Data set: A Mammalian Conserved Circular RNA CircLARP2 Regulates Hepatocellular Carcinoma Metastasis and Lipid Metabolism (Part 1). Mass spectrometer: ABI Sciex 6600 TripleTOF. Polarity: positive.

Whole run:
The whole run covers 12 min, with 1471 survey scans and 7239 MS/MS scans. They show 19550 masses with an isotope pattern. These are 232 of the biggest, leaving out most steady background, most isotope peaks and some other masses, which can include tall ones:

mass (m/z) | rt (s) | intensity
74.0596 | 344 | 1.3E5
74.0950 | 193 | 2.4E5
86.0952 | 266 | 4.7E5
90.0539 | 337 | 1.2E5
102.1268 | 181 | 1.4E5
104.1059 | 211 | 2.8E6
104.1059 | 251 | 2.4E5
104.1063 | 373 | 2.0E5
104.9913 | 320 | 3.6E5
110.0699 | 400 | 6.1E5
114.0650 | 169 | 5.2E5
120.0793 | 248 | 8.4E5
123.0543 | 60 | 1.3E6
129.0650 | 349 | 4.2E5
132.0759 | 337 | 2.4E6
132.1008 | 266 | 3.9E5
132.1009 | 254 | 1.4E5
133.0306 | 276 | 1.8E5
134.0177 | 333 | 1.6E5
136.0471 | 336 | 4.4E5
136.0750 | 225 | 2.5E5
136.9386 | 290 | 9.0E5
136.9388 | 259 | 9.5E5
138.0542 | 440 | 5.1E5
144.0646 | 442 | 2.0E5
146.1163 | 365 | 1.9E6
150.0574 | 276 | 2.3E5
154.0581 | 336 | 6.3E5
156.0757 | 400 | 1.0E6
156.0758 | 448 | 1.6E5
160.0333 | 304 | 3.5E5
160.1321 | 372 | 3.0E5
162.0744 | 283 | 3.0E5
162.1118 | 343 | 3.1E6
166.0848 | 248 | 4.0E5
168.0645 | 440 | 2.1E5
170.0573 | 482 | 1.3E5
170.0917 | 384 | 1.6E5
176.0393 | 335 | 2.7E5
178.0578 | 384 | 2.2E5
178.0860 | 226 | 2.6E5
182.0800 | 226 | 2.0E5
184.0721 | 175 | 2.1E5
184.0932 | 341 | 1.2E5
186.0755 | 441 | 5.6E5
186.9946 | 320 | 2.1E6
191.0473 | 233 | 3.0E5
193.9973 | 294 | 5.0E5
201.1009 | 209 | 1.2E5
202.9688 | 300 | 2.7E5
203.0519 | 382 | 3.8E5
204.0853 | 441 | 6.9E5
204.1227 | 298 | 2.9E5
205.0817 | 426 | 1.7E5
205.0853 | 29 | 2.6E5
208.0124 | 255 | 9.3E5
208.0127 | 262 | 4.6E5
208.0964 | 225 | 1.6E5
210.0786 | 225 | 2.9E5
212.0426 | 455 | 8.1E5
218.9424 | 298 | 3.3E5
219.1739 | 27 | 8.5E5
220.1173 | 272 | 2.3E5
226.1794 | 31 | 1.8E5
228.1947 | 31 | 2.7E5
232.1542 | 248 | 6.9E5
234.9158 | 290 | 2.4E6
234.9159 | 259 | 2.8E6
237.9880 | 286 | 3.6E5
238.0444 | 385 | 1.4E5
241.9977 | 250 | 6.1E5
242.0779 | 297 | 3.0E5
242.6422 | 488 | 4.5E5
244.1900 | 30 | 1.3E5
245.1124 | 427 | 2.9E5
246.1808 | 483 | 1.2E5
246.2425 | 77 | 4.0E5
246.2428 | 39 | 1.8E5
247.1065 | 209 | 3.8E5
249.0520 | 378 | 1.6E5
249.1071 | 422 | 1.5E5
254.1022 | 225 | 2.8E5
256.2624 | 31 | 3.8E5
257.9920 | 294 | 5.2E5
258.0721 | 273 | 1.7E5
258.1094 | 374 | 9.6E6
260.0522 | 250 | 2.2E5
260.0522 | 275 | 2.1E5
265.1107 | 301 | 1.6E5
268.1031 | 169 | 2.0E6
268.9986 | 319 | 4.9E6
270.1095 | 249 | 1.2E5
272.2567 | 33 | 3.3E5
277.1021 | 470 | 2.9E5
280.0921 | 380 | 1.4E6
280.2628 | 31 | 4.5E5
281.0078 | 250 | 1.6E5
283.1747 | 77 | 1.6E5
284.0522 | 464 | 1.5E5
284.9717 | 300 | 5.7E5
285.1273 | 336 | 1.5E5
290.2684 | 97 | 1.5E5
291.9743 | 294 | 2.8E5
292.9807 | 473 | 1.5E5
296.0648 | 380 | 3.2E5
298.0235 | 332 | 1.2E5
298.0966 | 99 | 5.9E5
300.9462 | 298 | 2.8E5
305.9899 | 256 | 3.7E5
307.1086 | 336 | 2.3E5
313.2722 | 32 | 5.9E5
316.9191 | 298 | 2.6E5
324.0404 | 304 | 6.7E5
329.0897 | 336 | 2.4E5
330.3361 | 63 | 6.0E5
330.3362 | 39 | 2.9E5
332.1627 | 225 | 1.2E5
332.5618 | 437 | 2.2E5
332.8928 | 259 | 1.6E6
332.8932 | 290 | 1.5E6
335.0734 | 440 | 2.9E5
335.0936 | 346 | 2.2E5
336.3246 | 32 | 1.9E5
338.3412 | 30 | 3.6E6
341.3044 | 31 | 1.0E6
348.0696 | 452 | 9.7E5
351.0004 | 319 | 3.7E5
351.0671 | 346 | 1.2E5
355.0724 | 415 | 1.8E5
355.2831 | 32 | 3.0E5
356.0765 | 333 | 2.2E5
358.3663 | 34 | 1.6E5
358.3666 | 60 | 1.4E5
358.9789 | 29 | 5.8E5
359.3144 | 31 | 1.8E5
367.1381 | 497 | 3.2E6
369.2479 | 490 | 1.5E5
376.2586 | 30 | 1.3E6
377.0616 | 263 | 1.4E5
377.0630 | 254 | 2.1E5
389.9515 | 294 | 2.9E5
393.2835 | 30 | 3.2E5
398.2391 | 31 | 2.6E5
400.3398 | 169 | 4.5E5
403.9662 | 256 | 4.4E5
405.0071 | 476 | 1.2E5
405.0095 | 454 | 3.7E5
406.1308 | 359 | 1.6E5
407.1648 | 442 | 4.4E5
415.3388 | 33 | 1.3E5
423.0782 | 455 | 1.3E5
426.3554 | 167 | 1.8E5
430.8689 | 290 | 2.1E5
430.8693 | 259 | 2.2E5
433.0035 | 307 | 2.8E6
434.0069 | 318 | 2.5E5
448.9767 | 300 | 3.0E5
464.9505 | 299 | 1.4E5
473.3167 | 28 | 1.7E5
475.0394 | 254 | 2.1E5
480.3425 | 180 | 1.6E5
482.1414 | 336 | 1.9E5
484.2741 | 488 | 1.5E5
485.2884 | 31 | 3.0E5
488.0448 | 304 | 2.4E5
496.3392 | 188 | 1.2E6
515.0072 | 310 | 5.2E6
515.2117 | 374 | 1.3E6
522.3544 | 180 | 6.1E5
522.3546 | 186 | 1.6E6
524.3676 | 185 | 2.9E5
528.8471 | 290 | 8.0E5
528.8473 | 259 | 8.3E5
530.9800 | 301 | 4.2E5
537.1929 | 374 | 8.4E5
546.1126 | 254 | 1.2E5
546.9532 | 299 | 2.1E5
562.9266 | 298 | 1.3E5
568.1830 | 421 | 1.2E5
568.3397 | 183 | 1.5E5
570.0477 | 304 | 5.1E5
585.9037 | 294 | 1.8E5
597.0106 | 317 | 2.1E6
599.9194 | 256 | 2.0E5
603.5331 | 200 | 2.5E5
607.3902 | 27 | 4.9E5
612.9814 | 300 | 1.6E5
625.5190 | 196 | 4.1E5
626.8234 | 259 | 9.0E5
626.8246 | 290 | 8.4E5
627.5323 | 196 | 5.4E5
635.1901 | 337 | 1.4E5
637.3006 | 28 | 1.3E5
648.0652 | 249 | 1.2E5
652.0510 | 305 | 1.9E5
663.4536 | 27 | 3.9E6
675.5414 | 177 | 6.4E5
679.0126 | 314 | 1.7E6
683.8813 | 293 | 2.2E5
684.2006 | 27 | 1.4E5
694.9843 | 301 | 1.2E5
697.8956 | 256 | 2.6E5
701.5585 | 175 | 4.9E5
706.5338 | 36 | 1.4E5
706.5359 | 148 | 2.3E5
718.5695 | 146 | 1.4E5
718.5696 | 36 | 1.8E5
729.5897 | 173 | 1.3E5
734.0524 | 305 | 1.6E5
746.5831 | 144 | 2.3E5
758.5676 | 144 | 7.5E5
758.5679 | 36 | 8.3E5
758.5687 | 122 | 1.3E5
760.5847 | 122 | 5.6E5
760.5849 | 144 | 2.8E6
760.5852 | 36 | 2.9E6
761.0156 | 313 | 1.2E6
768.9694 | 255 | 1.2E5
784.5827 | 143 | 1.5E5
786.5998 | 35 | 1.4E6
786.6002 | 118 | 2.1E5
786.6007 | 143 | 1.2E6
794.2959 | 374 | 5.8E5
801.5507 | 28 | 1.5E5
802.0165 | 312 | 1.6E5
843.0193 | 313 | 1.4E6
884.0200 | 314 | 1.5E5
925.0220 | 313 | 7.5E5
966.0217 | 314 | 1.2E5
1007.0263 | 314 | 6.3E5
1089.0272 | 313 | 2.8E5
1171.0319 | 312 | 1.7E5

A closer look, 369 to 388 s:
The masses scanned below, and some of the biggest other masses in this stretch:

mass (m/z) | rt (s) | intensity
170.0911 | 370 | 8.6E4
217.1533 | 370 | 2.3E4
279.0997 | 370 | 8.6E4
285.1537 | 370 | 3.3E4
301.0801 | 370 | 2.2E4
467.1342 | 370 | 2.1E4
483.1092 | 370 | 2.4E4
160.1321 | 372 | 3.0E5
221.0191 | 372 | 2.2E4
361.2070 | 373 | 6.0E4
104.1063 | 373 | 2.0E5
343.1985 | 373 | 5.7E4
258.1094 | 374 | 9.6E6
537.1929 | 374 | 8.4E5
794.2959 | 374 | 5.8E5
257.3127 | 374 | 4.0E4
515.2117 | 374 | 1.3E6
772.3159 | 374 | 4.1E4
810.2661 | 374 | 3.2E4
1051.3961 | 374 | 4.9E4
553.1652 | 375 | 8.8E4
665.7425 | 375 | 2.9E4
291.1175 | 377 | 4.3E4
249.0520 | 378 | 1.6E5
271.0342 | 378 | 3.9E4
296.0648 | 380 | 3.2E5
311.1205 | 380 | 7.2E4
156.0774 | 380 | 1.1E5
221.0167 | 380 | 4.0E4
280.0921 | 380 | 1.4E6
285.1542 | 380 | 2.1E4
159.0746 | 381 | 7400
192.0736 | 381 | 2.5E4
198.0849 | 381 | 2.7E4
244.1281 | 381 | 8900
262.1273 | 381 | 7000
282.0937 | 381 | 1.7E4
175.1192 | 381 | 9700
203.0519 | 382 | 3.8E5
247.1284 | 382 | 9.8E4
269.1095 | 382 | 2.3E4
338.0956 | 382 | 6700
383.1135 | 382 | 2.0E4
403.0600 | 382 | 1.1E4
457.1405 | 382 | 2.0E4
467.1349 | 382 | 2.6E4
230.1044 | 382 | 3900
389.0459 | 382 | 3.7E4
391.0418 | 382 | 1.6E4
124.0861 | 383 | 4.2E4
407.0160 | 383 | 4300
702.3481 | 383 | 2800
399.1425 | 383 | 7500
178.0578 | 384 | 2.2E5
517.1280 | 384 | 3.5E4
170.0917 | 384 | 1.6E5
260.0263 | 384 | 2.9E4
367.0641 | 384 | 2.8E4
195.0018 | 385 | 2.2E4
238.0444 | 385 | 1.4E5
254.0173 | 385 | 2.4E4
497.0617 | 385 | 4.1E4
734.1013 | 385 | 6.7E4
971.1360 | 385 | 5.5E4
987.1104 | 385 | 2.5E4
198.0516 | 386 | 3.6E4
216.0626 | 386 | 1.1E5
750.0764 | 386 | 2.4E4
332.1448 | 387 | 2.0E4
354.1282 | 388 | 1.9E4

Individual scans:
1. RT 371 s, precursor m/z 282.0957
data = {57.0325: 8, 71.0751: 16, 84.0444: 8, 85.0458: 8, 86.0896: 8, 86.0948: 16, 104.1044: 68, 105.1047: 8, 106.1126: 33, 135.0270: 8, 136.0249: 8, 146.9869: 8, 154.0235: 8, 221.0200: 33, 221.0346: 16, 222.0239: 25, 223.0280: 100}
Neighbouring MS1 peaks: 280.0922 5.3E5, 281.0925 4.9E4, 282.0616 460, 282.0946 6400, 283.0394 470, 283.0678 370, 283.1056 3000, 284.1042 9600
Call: Low-mass fragments fit 84.0444 C4H6NO+, 57.0325 C3H5O+. Formula: undetermined. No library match.

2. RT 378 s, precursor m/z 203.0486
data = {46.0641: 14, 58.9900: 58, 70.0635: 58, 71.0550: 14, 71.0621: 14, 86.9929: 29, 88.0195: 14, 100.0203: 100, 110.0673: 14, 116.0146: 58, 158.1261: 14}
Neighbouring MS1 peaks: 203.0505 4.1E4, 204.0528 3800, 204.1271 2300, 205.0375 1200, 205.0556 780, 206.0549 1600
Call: The ion is C7H11N2O3S+. A better scan would help confirm this.

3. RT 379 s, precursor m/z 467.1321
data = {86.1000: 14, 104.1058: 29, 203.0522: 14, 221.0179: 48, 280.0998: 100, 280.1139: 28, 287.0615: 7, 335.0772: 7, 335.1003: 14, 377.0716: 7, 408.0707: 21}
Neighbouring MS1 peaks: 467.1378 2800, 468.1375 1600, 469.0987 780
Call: Ion formula probably C16H24N6NaO7S+. Another ion of the same compound would help confirm this.

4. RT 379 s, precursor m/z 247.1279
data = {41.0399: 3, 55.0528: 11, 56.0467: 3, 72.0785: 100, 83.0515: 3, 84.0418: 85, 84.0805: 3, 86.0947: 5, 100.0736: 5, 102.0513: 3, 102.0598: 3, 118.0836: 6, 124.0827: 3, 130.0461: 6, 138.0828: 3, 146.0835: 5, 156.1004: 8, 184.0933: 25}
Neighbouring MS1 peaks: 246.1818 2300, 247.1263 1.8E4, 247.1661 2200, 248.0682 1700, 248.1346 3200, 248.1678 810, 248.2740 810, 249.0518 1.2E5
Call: Ion formula probably C10H19N2O5+. A better scan would help confirm this. Much of the strong signal is not assigned to this ion.

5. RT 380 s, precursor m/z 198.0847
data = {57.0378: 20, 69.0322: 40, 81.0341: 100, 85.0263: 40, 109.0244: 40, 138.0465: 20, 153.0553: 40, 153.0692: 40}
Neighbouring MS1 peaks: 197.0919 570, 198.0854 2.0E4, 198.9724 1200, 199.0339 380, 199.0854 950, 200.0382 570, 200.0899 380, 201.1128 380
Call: [M+Na]+ of C6H13N3O3, probably Citrulline, NC(=O)NCCCC(N)C(=O)O. Another ion of the same compound would help confirm this.
Assigned peaks: 81.0341: C5H5O+; 85.0263: C2H6NaO2+

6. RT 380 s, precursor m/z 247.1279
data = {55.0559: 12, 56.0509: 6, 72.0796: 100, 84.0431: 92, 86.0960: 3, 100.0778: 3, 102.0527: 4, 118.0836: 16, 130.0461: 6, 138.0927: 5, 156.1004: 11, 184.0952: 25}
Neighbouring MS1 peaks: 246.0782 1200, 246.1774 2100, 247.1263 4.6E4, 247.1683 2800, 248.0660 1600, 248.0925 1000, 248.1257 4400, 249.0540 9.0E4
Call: [M+H]+ of C10H18N2O5, probably gamma-glutamylvaline, CC(C)C(NC(=O)CCC(N)C(=O)O)C(=O)O.
Possible structures for C10H18N2O5 [M+H]+ (probability): gamma-glutamylvaline, CC(C)C(NC(=O)CCC(N)C(=O)O)C(=O)O, p=70%; 2-amino-5-[[(1S)-1-carboxybutyl]amino]-5-oxopentanoic acid, CCCC(NC(=O)CCC(N)C(=O)O)C(=O)O, p=4%; other, p=26%
Assigned peaks: 72.0796: C4H10N+ valine immonium; 84.0431: C4H6NO+; 156.1004: C8H14NO2+; 184.0952: C9H14NO3+

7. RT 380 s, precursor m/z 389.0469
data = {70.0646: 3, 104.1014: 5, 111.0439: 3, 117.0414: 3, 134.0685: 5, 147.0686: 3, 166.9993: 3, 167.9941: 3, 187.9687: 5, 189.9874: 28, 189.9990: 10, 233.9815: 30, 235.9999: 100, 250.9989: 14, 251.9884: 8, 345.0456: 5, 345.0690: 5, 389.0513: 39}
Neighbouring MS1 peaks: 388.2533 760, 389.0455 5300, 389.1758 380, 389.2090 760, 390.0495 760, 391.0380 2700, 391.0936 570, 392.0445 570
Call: Tentative formulas, best first: C10H15N4NaO9P+ 0.32. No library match.

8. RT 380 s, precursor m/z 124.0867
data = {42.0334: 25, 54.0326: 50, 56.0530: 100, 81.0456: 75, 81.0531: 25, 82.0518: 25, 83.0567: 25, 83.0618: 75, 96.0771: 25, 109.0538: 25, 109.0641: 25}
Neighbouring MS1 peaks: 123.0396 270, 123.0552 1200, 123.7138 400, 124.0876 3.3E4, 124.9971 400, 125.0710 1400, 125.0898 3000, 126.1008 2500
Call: Low-mass fragments fit 81.0456 C4H5N2+, 54.0326 C3H4N+, 42.0334 C2H4N+. Formula: undetermined. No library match.

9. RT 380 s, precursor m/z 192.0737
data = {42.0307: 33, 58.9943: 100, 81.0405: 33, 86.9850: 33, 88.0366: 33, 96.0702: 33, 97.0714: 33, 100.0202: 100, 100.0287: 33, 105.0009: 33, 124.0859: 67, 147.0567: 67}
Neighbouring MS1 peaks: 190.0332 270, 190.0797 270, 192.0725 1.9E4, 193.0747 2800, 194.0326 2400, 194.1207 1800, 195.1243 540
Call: The ion is C7H11N3NaO2+. Another ion of the same compound would help confirm this. Much of the strong signal is not assigned to this ion.

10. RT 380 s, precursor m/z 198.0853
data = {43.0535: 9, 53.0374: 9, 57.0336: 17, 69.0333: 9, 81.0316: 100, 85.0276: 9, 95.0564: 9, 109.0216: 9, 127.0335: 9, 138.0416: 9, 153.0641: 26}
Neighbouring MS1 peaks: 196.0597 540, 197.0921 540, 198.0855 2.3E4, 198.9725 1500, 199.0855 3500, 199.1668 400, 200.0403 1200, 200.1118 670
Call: [M+Na]+ of C6H13N3O3, probably Citrulline, NC(=O)NCCCC(N)C(=O)O. Another ion of the same compound would help confirm this.
Assigned peaks: 43.0535: C3H7+; 57.0336: C3H5O+; 69.0333: C4H5O+; 81.0316: C3H6NaO+; 85.0276: C4H5O2+; 153.0641: C5H10N2NaO2+

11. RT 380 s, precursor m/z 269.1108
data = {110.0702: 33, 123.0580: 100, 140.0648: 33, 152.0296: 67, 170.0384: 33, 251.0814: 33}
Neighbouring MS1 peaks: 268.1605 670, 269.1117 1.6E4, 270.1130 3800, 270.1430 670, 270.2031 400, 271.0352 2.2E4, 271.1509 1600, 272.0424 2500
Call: Appears at about the same time as scan 6, and the two masses fit one molecule, C10H18N2O5, as [M+H]+ there and [M+Na]+ here. That would make the ion C10H18N2NaO5+.

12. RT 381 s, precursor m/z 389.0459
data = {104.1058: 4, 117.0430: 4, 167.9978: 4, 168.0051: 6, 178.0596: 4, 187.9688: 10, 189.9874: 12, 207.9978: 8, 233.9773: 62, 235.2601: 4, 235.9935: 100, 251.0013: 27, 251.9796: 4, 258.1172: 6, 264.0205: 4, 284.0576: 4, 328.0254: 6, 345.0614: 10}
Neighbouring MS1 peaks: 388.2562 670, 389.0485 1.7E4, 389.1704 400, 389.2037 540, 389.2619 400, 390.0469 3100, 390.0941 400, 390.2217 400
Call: Tentative formulas, best first: C10H15N4NaO9P+ 0.68. Top candidate: [M+Na]+ of C10H15N4O9P. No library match.

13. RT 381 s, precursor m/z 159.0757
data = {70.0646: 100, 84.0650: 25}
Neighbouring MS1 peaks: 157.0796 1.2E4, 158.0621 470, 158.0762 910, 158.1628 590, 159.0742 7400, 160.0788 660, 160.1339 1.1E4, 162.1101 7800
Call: Likely formula C6H10N2O3 ([M+H]+, ion C6H11N2O3+). A better scan would help confirm this.
Assigned peaks: 70.0646: C4H8N+

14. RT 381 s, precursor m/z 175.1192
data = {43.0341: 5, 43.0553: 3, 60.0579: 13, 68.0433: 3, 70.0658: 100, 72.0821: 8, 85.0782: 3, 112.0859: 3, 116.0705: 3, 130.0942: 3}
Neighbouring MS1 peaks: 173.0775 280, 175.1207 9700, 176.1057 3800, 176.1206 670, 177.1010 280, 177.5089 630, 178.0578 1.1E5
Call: Arginine, C6H14N4O2, [M+H]+, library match (level 2). SMILES N=C(N)NCCCC(N)C(=O)O No standard was run, so an isomer is possible.
Assigned peaks: 70.0658: C4H8N+; 72.0821: C4H10N+; 112.0859: C5H10N3+; 116.0705: C5H10NO2+

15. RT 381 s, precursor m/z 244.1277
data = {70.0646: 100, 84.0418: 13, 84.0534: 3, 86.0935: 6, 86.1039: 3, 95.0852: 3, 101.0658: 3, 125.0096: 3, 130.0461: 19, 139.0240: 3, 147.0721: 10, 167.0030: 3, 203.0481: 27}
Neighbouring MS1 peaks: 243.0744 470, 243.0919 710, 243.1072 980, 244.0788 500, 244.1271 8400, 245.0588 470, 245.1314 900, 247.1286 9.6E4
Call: Likely Pro-Gln, NC(=O)CCC(NC(=O)C1CCCN1)C(=O)O or a close isomer (C10H17N3O4, [M+H]+). A better scan would help confirm this.
Assigned peaks: 70.0646: C4H8N+

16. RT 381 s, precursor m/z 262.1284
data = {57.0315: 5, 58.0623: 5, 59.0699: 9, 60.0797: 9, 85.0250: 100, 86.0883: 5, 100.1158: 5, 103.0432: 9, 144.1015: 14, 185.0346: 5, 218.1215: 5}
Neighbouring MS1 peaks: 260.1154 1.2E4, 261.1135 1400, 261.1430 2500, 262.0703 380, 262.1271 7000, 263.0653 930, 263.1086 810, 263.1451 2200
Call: The ion is C11H20NO6+. A better scan would help confirm this. Much of the strong signal is not assigned to this ion.

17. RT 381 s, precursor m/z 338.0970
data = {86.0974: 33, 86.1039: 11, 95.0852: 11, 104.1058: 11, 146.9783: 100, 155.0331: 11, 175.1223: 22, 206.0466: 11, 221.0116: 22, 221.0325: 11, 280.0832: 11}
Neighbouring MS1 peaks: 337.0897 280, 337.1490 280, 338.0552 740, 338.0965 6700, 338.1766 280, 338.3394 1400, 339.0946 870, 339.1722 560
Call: Tentative formulas, best first: C14H16N3O7+ 0.51. Top candidate: [M+H]+ of C14H15N3O7. Assuming C14H16N3O7+: assigned ions: 280.0832 C13H14NO6+, 175.1223 C11H15N2+, 155.0331 C7H7O4+, 95.0852 C7H11+. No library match.

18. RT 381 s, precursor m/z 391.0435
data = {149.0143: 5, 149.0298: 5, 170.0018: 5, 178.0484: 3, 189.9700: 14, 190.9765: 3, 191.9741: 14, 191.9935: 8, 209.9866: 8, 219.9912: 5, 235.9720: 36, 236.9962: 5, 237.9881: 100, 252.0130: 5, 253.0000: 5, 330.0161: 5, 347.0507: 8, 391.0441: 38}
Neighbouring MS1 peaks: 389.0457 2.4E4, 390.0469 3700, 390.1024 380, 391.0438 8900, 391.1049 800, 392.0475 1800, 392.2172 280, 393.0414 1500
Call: Reads as inorganic or metal-containing ion. A better scan would help confirm this.

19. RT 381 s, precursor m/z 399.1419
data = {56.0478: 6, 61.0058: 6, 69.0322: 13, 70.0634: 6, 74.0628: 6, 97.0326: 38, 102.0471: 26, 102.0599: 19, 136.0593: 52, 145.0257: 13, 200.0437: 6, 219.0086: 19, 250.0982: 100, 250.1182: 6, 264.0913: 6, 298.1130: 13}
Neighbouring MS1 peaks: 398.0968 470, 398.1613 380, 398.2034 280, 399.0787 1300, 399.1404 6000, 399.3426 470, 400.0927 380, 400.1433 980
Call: The ion is C15H23N6O5S+. Class: 5'-deoxyribonucleosides.
Assigned peaks: 136.0593: C4H10NO4+; 250.1182: C12H16N3O3+

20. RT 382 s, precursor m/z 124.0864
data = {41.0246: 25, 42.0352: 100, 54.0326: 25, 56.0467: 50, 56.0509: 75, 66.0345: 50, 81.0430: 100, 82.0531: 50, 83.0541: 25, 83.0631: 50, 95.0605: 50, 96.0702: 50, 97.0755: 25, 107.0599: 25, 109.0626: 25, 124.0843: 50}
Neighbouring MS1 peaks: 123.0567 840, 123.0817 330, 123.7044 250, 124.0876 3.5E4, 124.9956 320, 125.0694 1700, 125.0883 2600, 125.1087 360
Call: Neutral losses: NH3 to 107.0599, HCN to 97.0755. Low-mass fragments fit 95.0605 C5H7N2+, 66.0345 C4H4N+, 54.0326 C3H4N+, 42.0352 C2H4N+. Formula: undetermined. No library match.

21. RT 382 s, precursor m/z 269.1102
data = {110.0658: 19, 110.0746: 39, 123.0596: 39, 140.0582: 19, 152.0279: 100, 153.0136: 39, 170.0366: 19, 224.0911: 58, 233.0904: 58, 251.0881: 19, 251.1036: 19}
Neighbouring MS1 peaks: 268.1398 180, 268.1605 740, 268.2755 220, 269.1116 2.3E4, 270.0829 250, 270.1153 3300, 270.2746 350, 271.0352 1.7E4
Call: Comes out with scan 6, and the two masses fit one molecule, C10H18N2O5, as [M+H]+ there and [M+Na]+ here. That would make the ion C10H18N2NaO5+.

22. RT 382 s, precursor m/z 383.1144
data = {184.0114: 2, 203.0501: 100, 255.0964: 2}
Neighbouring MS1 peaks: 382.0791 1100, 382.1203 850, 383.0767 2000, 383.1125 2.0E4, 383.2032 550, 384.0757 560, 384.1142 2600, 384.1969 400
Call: Ion formula probably C12H24NaO12+. Another ion of the same compound would help confirm this. Much of the strong signal is not assigned to this ion.

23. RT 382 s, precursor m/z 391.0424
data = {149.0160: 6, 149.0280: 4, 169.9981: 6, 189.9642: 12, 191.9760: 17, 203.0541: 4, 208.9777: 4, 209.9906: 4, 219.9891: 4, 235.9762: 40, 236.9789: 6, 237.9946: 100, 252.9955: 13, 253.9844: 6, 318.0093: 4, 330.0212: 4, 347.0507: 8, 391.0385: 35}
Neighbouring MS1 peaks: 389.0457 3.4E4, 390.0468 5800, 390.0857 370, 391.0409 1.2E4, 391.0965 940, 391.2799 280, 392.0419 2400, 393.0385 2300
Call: Reads as inorganic or metal-containing ion. A better scan would help confirm this.

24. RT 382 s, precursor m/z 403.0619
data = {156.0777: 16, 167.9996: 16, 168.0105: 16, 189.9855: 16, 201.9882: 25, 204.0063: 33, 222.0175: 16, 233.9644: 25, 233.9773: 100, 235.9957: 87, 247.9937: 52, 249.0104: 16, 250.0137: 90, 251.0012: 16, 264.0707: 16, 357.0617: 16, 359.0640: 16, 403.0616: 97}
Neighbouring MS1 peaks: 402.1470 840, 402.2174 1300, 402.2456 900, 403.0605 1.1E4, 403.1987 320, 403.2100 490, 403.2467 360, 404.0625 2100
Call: Ion formula probably C12H21KNaO11+. Another ion of the same compound would help confirm this.

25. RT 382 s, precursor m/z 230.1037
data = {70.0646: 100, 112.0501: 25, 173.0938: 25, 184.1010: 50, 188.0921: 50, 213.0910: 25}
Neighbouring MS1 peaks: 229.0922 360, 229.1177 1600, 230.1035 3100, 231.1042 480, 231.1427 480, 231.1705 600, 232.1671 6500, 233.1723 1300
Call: Neutral losses: C2H2O to 188.0921. Low-mass fragments fit 70.0646 C4H8N+. Formula: undetermined. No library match.

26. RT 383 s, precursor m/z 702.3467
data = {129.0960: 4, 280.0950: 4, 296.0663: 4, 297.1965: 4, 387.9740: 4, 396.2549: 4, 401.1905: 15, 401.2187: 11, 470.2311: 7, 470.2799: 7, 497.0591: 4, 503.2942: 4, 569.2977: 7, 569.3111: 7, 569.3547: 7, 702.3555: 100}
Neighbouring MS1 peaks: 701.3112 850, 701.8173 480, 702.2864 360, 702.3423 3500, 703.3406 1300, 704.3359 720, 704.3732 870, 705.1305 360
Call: Tentative formulas, best first: C41H47F3N3O4+ 0.12. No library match.

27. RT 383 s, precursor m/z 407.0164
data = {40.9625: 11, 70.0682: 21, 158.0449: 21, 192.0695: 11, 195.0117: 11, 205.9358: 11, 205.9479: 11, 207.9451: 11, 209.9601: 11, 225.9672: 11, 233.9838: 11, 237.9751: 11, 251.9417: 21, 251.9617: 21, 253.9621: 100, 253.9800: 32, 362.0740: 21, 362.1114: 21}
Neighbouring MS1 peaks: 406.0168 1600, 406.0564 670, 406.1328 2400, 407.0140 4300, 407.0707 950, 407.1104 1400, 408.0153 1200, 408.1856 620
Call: Reads as inorganic or metal-containing ion.

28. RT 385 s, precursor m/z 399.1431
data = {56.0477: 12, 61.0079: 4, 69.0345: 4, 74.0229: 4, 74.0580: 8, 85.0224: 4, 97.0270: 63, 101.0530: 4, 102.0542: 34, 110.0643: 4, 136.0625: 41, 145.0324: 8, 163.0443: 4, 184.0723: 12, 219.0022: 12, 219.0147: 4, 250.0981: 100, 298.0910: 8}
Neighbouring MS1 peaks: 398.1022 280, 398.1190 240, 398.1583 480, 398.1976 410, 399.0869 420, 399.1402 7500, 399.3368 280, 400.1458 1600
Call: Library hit: S-adenosyl-L-methionine; C15H22N6O5S; [M+H]+; C[S+](CCC(N)C(=O)[O-])CC1OC(n2cnc3c(N)ncnc32)C(O)C1O.
Assigned peaks: 69.0345: C4H5O+; 74.0229: C2H4NO2+; 102.0542: C4H8NO2+; 136.0625: C5H6N5+ protonated adenine; 145.0324: C6H9O2S+; 298.0910: C14H12N5O3+

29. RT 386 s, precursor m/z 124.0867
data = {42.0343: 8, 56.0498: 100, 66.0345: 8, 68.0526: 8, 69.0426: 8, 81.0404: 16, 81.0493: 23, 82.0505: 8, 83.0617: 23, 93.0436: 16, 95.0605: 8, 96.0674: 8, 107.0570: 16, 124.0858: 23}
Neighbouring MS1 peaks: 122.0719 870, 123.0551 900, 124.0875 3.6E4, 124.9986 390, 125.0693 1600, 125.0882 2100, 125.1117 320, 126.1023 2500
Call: The ion is C6H10N3+. May be an in-source fragment.
Assigned peaks: 42.0343: C2H4N+; 56.0498: C3H6N+; 66.0345: C4H4N+; 93.0436: C5H5N2+; 95.0605: C5H7N2+; 124.0858: C6H10N3+ (precursor)

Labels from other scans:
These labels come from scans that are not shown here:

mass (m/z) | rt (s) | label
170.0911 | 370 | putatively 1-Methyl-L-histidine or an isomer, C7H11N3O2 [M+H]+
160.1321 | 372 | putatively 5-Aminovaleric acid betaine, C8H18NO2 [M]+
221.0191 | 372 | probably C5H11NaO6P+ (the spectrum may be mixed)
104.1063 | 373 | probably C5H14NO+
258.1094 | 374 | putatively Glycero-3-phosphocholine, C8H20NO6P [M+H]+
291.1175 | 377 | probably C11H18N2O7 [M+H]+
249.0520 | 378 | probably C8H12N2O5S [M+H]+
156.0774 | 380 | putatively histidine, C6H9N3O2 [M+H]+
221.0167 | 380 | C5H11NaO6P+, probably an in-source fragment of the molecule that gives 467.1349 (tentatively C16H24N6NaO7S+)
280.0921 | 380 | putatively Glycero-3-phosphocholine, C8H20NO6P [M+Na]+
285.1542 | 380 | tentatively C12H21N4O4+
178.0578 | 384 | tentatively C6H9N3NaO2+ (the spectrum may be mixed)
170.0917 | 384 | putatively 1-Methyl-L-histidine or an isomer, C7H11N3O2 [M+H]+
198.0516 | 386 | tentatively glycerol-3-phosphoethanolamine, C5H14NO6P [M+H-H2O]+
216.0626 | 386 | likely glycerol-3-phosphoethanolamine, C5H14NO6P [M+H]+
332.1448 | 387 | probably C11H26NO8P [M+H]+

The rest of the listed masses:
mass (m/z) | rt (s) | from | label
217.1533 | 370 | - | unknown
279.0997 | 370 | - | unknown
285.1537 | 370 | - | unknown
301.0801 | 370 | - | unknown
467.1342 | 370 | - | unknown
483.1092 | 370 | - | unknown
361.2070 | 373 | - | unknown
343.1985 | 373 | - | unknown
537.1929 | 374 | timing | probably [2M+Na]+ of the molecule that gives 258.1094 (putatively Glycero-3-phosphocholine)
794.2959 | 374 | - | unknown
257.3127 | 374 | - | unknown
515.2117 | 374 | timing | probably [2M+H]+ of the molecule that gives 258.1094 (putatively Glycero-3-phosphocholine)
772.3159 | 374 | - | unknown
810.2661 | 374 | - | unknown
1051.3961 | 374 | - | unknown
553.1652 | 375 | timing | probably [2M+K]+ of the molecule that gives 258.1094 (putatively Glycero-3-phosphocholine)
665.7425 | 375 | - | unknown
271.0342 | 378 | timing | probably [M+Na]+ of the molecule that gives 249.0520 (C8H12N2O5S)
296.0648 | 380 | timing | probably [M+K]+ of the molecule that gives 280.0921 (putatively Glycero-3-phosphocholine)
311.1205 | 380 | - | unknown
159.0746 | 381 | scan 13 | probably C6H10N2O3 [M+H]+
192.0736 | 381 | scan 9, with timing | probably [M+Na]+ of the molecule that gives 170.0917 (putatively 1-Methyl-L-histidine or an isomer)
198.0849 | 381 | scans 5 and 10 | likely Citrulline, C6H13N3O3 [M+Na]+
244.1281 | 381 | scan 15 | likely Pro-Gln or an isomer, C10H17N3O4 [M+H]+
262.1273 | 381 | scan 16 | probably C11H20NO6+ (the spectrum may be mixed)
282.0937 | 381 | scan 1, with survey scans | probably an isotope peak of 280.0921
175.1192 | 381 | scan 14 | putatively Arginine, C6H14N4O2 [M+H]+
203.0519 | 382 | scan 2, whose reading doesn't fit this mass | unknown
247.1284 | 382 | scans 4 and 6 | likely gamma-glutamylvaline, C10H18N2O5 [M+H]+
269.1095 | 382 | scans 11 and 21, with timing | probably [M+Na]+ of the molecule that gives 247.1284 (likely gamma-glutamylvaline)
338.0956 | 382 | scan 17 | unknown
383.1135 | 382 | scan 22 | tentatively C12H24NaO12+ (the spectrum may be mixed)
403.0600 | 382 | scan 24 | tentatively C12H21KNaO11+
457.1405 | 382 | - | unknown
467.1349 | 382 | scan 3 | tentatively C16H24N6NaO7S+
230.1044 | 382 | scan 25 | unknown
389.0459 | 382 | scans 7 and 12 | unknown
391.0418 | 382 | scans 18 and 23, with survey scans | probably an isotope peak of 389.0459
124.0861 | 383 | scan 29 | probably C6H10N3+
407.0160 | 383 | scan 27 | probably an inorganic or metal-containing ion
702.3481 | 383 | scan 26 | unknown
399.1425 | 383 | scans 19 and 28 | putatively S-adenosyl-L-methionine, C15H22N6O5S [M+H]+
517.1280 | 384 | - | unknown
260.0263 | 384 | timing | probably [M+2Na-H]+ of the molecule that gives 216.0626 (likely glycerol-3-phosphoethanolamine)
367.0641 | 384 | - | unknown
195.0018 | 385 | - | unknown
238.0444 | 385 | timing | probably [M+Na]+ of the molecule that gives 216.0626 (likely glycerol-3-phosphoethanolamine)
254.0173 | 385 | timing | probably [M+K]+ of the molecule that gives 216.0626 (likely glycerol-3-phosphoethanolamine)
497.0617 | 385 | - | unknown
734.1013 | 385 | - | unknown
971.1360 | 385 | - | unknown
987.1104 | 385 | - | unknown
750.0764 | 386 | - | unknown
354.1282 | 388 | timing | probably [M+Na]+ of the molecule that gives 332.1448 (C11H26NO8P)

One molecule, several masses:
- At 374 s, 4 masses probably come from one molecule, putatively Glycero-3-phosphocholine (C8H20NO6P): 258.1094 [M+H]+, 515.2117 [2M+H]+, 537.1929 [2M+Na]+ and 553.1652 [2M+K]+.
- At 378 s, 2 masses probably come from one molecule, C8H12N2O5S: 249.0520 [M+H]+ and 271.0342 [M+Na]+.
- At 380 s, 2 masses probably come from one molecule, putatively Glycero-3-phosphocholine (C8H20NO6P): 280.0921 [M+Na]+ and 296.0648 [M+K]+.
- At 382 s, 2 masses probably come from one molecule, likely gamma-glutamylvaline (C10H18N2O5): 247.1284 [M+H]+ and 269.1095 [M+Na]+.
- At 384 s, 2 masses probably come from one molecule, putatively 1-Methyl-L-histidine or an isomer (C7H11N3O2): 170.0917 [M+H]+ and 192.0736 [M+Na]+.
- At 386 s, 4 masses probably come from one molecule, likely glycerol-3-phosphoethanolamine (C5H14NO6P): 216.0626 [M+H]+, 238.0444 [M+Na]+, 254.0173 [M+K]+ and 260.0263 [M+2Na-H]+.
- At 387 s, 2 masses probably come from one molecule, C11H26NO8P: 332.1448 [M+H]+ and 354.1282 [M+Na]+.